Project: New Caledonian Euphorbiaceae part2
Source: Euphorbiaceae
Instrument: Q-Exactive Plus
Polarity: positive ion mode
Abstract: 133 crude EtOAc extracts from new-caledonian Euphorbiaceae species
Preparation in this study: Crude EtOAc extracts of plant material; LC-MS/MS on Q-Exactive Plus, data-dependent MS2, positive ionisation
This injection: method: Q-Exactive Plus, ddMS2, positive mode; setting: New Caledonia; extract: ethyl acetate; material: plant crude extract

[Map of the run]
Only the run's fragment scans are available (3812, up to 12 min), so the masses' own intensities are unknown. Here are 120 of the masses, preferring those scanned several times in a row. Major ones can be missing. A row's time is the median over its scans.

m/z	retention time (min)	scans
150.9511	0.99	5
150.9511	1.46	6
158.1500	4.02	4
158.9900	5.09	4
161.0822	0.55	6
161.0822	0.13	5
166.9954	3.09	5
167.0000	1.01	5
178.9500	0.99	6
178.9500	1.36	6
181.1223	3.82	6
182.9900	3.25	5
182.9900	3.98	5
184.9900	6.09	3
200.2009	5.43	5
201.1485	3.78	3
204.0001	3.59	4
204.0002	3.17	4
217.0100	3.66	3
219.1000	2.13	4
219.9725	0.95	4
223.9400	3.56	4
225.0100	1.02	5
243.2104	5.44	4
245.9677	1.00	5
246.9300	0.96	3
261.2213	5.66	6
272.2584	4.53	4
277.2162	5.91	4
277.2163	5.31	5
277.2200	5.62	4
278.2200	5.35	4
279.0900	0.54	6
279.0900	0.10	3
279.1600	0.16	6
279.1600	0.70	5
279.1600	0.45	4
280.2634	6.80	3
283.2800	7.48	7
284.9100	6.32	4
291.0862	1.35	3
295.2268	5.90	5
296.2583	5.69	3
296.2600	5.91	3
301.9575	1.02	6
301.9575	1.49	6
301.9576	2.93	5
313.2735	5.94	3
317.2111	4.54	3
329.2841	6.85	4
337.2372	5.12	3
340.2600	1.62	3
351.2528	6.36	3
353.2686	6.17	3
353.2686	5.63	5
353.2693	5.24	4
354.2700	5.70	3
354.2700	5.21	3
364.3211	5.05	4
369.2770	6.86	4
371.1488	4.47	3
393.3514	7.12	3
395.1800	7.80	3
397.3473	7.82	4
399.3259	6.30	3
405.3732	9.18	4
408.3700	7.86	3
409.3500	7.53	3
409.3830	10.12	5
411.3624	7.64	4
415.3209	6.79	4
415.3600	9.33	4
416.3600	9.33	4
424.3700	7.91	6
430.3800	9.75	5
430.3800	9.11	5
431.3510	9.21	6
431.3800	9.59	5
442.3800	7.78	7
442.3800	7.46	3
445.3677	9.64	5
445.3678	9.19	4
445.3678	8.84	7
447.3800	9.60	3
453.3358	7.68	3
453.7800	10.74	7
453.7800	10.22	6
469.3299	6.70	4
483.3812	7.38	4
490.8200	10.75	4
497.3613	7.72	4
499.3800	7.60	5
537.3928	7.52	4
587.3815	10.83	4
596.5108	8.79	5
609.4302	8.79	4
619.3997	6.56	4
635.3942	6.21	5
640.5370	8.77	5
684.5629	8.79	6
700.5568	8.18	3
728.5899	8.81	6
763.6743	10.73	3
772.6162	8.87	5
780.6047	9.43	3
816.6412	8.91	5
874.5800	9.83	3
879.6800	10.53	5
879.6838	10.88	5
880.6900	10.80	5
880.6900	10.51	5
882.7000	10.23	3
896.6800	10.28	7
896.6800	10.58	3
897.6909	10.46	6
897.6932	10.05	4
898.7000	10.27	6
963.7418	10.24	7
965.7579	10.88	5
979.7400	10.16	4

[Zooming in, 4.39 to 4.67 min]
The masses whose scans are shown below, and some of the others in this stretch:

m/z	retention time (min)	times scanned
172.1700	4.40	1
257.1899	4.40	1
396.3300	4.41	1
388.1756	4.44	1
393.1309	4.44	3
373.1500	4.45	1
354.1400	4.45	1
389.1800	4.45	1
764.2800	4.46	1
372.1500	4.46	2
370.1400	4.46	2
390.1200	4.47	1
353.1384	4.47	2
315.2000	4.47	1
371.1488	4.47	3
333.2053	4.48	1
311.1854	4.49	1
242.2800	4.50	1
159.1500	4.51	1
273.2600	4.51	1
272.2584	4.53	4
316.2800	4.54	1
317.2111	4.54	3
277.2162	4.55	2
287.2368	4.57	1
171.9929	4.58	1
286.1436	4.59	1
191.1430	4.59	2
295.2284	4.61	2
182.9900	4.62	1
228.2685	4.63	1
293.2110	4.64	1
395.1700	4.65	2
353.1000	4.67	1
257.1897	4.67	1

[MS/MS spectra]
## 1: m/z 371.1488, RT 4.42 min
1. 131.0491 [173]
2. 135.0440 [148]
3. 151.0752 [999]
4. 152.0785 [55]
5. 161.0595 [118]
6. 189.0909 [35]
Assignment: Neutral formula C21H22O6 ([M+H]+); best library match 4-(1,3-benzodioxol-5-ylmethyl)-3-[(3,4-dimethoxyphenyl)methyl]oxolan-2-one, SMILES COc1ccc(CC2C(=O)OCC2Cc2ccc3c(c2)OCO3)cc1OC. Regioisomers cannot be ruled out by MS2. (Furanoid lignans).
Fragment ions: 131.0491 = C9H7O+; 135.0440 = C8H7O2+ methylenedioxybenzyl or methoxybenzoyl; 151.0752 = C9H11O2+ from *Cc1ccc(OC)c(OC)c1; 161.0595 = C10H9O2+; 189.0909 = C12H13O2+

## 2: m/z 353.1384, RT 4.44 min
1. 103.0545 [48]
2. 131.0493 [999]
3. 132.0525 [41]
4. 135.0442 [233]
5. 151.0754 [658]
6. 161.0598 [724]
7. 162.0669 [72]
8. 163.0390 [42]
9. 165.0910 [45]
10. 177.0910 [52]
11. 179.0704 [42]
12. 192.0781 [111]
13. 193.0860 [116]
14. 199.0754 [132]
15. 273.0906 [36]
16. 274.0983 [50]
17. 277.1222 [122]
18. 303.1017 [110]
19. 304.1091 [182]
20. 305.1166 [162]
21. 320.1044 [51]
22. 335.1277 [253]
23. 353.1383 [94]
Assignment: Elutes with scan 1, and together they fit one molecule, C21H22O6, as [M+H]+ there and [M+H-H2O]+ here. Putatively 4-(1,3-benzodioxol-5-ylmethyl)-3-[(3,4-dimethoxyphenyl)methyl]oxolan-2-one (C21H22O6, [M+H-H2O]+): COc1ccc(CC2C(=O)OCC2Cc2ccc3c(c2)OCO3)cc1OC. Compound class: Furanoid lignans.
Fragment ions: 103.0545 = C8H7+; 131.0493 = C9H7O+; 135.0442 = C8H7O2+ methylenedioxybenzyl or methoxybenzoyl; 151.0754 = C9H11O2+ from *Cc1ccc(OC)c(OC)c1; 161.0598 = C10H9O2+; 163.0390 = C9H7O3+; 165.0910 = C10H13O2+; 177.0910 = C11H13O2+; 179.0704 = C10H11O3+; 192.0781 = C11H12O3+•; 193.0860 = C11H13O3+; 199.0754 = C13H11O2+; 273.0906 = C19H13O2+; 277.1222 = C19H17O2+ loss of C2H4O3; 303.1017 = C20H15O3+; 304.1091 = C20H16O3+•; 335.1277 = C21H19O4+ loss of H2O; 353.1383 = C21H21O5+ precursor

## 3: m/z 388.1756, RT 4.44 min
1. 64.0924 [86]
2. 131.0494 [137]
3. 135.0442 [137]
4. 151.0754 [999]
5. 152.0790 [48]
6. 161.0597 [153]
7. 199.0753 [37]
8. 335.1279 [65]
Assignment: Appears at about the same time as scan 1, and together they fit one molecule, C21H22O6, as [M+H]+ there and [M+NH4]+ here. Neutral formula C21H22O6 ([M+NH4]+); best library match 4-(1,3-benzodioxol-5-ylmethyl)-3-[(3,4-dimethoxyphenyl)methyl]oxolan-2-one, SMILES COc1ccc(CC2C(=O)OCC2Cc2ccc3c(c2)OCO3)cc1OC. (Lignans, neolignans and related compounds / Furanoid lignans).
Fragment ions: 131.0494 = C9H7O+; 135.0442 = C8H7O2+ methylenedioxybenzyl or methoxybenzoyl; 151.0754 = C9H11O2+ from *Cc1ccc(OC)c(OC)c1; 161.0597 = C10H9O2+; 199.0753 = C13H11O2+; 335.1279 = C21H19O4+ loss of 2 H2O + NH3

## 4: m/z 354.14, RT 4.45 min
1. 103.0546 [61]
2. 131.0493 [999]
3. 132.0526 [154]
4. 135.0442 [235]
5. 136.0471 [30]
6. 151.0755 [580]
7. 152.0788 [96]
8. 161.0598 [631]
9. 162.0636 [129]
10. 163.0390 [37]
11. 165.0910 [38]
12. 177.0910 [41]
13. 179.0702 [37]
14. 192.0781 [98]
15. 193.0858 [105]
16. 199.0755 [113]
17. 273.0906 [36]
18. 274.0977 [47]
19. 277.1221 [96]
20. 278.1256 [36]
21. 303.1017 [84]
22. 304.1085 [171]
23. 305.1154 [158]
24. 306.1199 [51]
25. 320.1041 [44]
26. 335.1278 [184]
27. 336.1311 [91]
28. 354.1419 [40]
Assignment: Reads as calcium adduct ion (CaC14H26N4O2S+).

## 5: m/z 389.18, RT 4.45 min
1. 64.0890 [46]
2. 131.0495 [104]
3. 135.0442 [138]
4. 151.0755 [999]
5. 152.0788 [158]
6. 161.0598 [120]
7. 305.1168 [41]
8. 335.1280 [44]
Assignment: Likely formula C21H22O6 ([M+NH4]+, ion C21H26NO6+). What was isolated is the M+1 isotope of that ion.

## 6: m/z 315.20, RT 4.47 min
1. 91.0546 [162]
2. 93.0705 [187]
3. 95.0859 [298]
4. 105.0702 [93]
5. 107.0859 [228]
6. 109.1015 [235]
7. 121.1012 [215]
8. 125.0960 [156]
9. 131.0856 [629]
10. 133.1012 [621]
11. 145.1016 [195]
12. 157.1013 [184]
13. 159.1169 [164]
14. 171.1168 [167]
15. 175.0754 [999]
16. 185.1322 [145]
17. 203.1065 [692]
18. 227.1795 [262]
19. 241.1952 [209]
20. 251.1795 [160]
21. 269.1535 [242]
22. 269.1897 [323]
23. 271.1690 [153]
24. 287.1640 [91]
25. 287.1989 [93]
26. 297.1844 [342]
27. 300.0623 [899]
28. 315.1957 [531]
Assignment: Low-mass fragments fit 125.0960 C8H13O+, 109.1015 C8H13+, 107.0859 C8H11+, 105.0702 C8H9+, 95.0859 C7H11+, 93.0705 C7H9+, 91.0546 C7H7+. Often a marker: 91.0546 (benzyl or tropylium); isomers are possible. No formula scored well. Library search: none.

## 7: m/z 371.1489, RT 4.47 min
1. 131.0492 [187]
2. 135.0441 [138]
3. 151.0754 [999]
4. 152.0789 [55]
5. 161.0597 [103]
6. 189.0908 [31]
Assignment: [M+H]+, C21H22O6, c1(OC)ccc(CC2C(=O)OCC2Cc2ccc3c(c2)OCO3)cc1OC, 4-(1,3-benzodioxol-5-ylmethyl)-3-[(3,4-dimethoxyphenyl)methyl]oxolan-2-one [level 2] No standard was run, so an isomer is possible. (Lignans, neolignans and related compounds > Furanoid lignans).
Fragment ions: 131.0492 = C9H7O+; 135.0441 = C8H7O2+ methylenedioxybenzyl or methoxybenzoyl; 151.0754 = C9H11O2+ from *Cc1ccc(OC)c(OC)c1; 161.0597 = C10H9O2+; 189.0908 = C12H13O2+

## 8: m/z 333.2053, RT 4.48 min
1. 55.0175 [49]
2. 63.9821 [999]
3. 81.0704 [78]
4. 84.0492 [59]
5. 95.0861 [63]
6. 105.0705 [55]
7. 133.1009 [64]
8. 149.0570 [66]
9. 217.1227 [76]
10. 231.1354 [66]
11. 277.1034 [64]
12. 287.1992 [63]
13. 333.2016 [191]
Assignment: Low-mass fragments fit 105.0705 C8H9+, 95.0861 C7H11+, 81.0704 C6H9+. No formula scored well. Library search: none.

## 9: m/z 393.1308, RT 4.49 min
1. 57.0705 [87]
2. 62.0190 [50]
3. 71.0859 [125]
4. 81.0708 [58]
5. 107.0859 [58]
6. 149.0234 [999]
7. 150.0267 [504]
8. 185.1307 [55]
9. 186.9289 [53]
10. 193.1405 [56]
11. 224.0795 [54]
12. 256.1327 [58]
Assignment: Elutes with scan 1, and the two masses fit one molecule, C21H22O6, as [M+H]+ there and [M+Na]+ here. Going by this scan only: Low-mass fragments fit 107.0859 C8H11+, 71.0859 C5H11+. No formula scored well. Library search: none.

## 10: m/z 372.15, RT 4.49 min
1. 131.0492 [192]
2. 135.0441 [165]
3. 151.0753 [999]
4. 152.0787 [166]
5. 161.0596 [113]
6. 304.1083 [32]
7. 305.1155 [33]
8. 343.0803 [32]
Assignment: No formula scored well. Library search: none.

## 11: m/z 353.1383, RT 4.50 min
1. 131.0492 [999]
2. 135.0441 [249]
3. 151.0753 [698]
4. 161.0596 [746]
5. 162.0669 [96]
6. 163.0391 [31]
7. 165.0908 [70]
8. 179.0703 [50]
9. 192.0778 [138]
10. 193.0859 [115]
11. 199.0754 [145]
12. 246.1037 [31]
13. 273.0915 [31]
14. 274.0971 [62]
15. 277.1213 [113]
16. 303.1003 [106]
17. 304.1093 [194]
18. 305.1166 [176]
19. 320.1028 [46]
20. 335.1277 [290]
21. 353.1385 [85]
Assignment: Comes out with scan 1, and the two masses fit one molecule, C21H22O6, as [M+H]+ there and [M+H-H2O]+ here. Putatively 4-(1,3-benzodioxol-5-ylmethyl)-3-[(3,4-dimethoxyphenyl)methyl]oxolan-2-one (C21H22O6, [M+H-H2O]+): C1(Cc2ccc3c(c2)OCO3)COC(=O)C1Cc1ccc(OC)c(OC)c1 Regioisomers cannot be ruled out by MS2. Belongs to Lignans, neolignans and related compounds > Furanoid lignans.
Fragment ions: 131.0492 = C9H7O+; 135.0441 = C8H7O2+ methylenedioxybenzyl or methoxybenzoyl; 151.0753 = C9H11O2+ from *Cc1ccc(OC)c(OC)c1; 161.0596 = C10H9O2+; 163.0391 = C9H7O3+; 165.0908 = C10H13O2+; 179.0703 = C10H11O3+; 192.0778 = C11H12O3+•; 193.0859 = C11H13O3+; 199.0754 = C13H11O2+; 273.0915 = C19H13O2+; 304.1093 = C20H16O3+•; 335.1277 = C21H19O4+ loss of H2O; 353.1385 = C21H21O5+ precursor

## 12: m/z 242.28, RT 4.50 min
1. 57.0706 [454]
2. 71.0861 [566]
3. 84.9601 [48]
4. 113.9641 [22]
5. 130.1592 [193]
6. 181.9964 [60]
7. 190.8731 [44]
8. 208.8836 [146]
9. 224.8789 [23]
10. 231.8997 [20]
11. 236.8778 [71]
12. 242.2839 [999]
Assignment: No formula scored well. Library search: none.

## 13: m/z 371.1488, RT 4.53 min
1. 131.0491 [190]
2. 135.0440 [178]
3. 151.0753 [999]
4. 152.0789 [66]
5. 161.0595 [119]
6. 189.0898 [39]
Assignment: Neutral formula C21H22O6 ([M+H]+); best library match 4-(1,3-benzodioxol-5-ylmethyl)-3-[(3,4-dimethoxyphenyl)methyl]oxolan-2-one, SMILES C1(Cc2ccc(OC)c(OC)c2)C(=O)OCC1Cc1ccc2c(c1)OCO2. Class: Furanoid lignans.
Fragment ions: 131.0491 = C9H7O+; 135.0440 = C8H7O2+ methylenedioxybenzyl or methoxybenzoyl; 151.0753 = C9H11O2+ from *Cc1ccc(OC)c(OC)c1; 161.0595 = C10H9O2+

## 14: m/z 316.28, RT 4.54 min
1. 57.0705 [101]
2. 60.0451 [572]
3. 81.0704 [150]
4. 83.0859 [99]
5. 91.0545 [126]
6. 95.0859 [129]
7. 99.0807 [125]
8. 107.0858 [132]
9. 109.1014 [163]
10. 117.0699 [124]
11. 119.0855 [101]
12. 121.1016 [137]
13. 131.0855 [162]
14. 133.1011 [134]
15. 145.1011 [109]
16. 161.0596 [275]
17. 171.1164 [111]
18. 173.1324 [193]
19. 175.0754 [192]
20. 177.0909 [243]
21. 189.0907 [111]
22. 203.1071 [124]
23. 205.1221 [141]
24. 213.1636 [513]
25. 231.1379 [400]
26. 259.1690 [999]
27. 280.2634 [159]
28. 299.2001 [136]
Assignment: Low-mass fragments fit 109.1014 C8H13+, 107.0858 C8H11+, 99.0807 C6H11O+, 95.0859 C7H11+, 91.0545 C7H7+, 83.0859 C6H11+, 81.0704 C6H9+. No formula scored well. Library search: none.

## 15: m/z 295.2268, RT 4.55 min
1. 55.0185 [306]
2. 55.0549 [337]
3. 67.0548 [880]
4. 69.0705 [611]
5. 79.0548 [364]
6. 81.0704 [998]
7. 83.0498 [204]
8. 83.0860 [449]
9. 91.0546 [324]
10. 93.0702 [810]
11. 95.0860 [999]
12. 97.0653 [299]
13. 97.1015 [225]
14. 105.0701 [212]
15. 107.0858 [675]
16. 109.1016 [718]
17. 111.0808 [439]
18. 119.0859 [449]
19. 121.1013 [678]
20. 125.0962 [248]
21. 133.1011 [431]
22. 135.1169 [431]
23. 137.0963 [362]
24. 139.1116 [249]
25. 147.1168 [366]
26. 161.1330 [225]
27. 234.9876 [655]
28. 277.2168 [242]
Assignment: Tentative: FA 18:3;O (C18H30O3, [M+H]+). (fatty acid).
Fragment ions: 55.0549 = C4H7+; 67.0548 = C5H7+; 69.0705 = C5H9+; 79.0548 = C6H7+; 81.0704 = C6H9+; 83.0498 = C5H7O+; 83.0860 = C6H11+; 91.0546 = C7H7+; 93.0702 = C7H9+; 95.0860 = C7H11+; 97.0653 = C6H9O+; 97.1015 = C7H13+; 105.0701 = C8H9+; 107.0858 = C8H11+; 109.1016 = C8H13+; 119.0859 = C9H11+; 125.0962 = C8H13O+; 133.1011 = C10H13+; 135.1169 = C10H15+; 137.0963 = C9H13O+; 147.1168 = C11H15+; 161.1330 = C12H17+; 277.2168 = C18H29O2+ loss of H2O

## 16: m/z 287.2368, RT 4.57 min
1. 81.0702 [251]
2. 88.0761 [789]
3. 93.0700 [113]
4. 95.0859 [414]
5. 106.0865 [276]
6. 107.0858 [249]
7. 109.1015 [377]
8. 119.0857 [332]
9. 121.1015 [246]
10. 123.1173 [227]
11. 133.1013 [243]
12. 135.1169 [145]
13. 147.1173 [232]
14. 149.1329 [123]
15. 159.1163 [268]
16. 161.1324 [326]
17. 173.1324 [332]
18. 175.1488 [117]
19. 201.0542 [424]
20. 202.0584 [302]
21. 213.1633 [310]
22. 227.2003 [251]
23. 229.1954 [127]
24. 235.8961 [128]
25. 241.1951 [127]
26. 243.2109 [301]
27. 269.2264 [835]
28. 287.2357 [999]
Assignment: Low-mass fragments fit 173.1324 C13H17+, 161.1324 C12H17+, 149.1329 C11H17+, 147.1173 C11H15+, 135.1169 C10H15+, 133.1013 C10H13+, 123.1173 C9H15+, 119.0857 C9H11+, 109.1015 C8H13+, 107.0858 C8H11+, 95.0859 C7H11+, 93.0700 C7H9+, 81.0702 C6H9+. No formula scored well. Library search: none.

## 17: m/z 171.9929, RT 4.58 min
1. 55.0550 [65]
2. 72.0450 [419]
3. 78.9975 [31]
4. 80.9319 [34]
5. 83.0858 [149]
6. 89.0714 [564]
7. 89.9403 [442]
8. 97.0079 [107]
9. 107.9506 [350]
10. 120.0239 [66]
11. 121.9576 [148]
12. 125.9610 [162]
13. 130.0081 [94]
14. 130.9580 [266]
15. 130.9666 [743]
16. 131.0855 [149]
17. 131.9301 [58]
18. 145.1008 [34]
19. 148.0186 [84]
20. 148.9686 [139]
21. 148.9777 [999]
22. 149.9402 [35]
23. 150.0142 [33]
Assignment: Reads as inorganic or metal-containing ion.

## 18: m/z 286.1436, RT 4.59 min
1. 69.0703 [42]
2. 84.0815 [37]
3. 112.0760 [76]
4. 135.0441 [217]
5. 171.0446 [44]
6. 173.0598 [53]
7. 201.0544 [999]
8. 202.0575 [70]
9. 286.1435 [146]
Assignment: Neutral formula C17H19NO3 ([M+H]+); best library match Piperine, SMILES O=C(C=CC=Cc1ccc2c(c1)OCO2)N1CCCCC1. Class: Alkaloids and derivatives.
Fragment ions: 69.0703 = C5H9+; 84.0815 = C5H10N+ tetrahydropyridinium (piperidine type); 112.0760 = C6H10NO+ from *C(=O)N1CCCCC1; 135.0441 = C8H7O2+; 171.0446 = C11H7O2+; 173.0598 = C11H9O2+ from *C=CC=Cc1ccc2c(c1)OCO2; 201.0544 = C12H9O3+ from *C(=O)C=CC=Cc1ccc2c(c1)OCO2; 286.1435 = C17H20NO3+ precursor

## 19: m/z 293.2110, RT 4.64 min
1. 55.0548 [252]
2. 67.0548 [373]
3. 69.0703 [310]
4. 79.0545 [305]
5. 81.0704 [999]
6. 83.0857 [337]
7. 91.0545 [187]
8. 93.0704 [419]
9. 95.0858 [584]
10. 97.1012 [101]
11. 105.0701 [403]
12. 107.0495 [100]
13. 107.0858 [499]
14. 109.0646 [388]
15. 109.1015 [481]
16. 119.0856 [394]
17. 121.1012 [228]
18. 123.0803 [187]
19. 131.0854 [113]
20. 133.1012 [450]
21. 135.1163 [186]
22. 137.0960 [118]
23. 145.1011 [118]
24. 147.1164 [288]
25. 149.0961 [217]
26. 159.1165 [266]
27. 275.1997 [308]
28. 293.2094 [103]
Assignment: [M+H-2H2O]+ of FA 18:2;O3, C18H32O5; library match, given at the level the spectrum supports. Belongs to fatty acid.
Fragment ions: 55.0548 = C4H7+; 67.0548 = C5H7+; 69.0703 = C5H9+; 79.0545 = C6H7+; 81.0704 = C6H9+; 83.0857 = C6H11+; 91.0545 = C7H7+; 93.0704 = C7H9+; 95.0858 = C7H11+; 97.1012 = C7H13+; 105.0701 = C8H9+; 107.0495 = C7H7O+; 107.0858 = C8H11+; 109.0646 = C7H9O+; 109.1015 = C8H13+; 119.0856 = C9H11+; 123.0803 = C8H11O+; 131.0854 = C10H11+; 133.1012 = C10H13+; 135.1163 = C10H15+; 137.0960 = C9H13O+; 145.1011 = C11H13+; 147.1164 = C11H15+; 149.0961 = C10H13O+; 159.1165 = C12H15+; 293.2094 = C18H29O3+ precursor

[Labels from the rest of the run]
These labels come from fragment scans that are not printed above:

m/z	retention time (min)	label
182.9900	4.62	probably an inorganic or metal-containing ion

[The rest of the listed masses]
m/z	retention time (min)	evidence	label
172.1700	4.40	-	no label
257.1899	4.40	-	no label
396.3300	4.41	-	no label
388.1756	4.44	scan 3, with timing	probably [M+NH4]+ of the molecule that gives 371.1488 (C21H22O6)
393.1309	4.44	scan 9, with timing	probably [M+Na]+ of the molecule that gives 371.1488 (C21H22O6)
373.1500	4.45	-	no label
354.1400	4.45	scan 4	probably a calcium adduct ion
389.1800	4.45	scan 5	perhaps an isotope peak of C21H26NO6+
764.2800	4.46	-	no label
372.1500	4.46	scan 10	no label
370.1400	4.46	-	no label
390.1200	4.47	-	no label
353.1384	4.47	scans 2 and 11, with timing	probably [M+H-H2O]+ of the molecule that gives 371.1488 (C21H22O6)
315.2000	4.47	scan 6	no label
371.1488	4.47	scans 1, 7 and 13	putatively 4-(1,3-benzodioxol-5-ylmethyl)-3-[(3,4-dimethoxyphenyl)methyl]oxolan-2-one, C21H22O6 [M+H]+
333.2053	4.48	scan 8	no label
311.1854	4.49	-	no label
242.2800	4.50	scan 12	no label
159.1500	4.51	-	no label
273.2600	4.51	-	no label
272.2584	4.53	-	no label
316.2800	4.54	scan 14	no label
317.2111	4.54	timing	probably [M+Na]+ of the molecule that gives 295.2284 (tentatively FA 18:3;O or an isomer)
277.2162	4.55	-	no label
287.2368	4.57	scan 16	no label
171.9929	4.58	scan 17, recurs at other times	probably an inorganic or metal-containing ion (perhaps background, or a peak's tail)
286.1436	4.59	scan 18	putatively Piperine, C17H19NO3 [M+H]+
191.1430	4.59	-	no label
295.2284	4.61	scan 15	tentatively FA 18:3;O or an isomer, C18H30O3 [M+H]+
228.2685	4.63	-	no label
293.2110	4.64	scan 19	putatively FA 18:2;O3, C18H32O5 [M+H-2H2O]+
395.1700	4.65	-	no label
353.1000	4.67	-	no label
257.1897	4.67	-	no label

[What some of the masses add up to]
- At 4.47 min, 4 masses probably come from one molecule, putatively 4-(1,3-benzodioxol-5-ylmethyl)-3-[(3,4-dimethoxyphenyl)methyl]oxolan-2-one (C21H22O6): 371.1488 [M+H]+, 393.1309 [M+Na]+, 388.1756 [M+NH4]+ and 353.1384 [M+H-H2O]+.
- At 4.61 min, 2 masses probably come from one molecule, tentatively FA 18:3;O or an isomer (C18H30O3): 295.2284 [M+H]+ and 317.2111 [M+Na]+.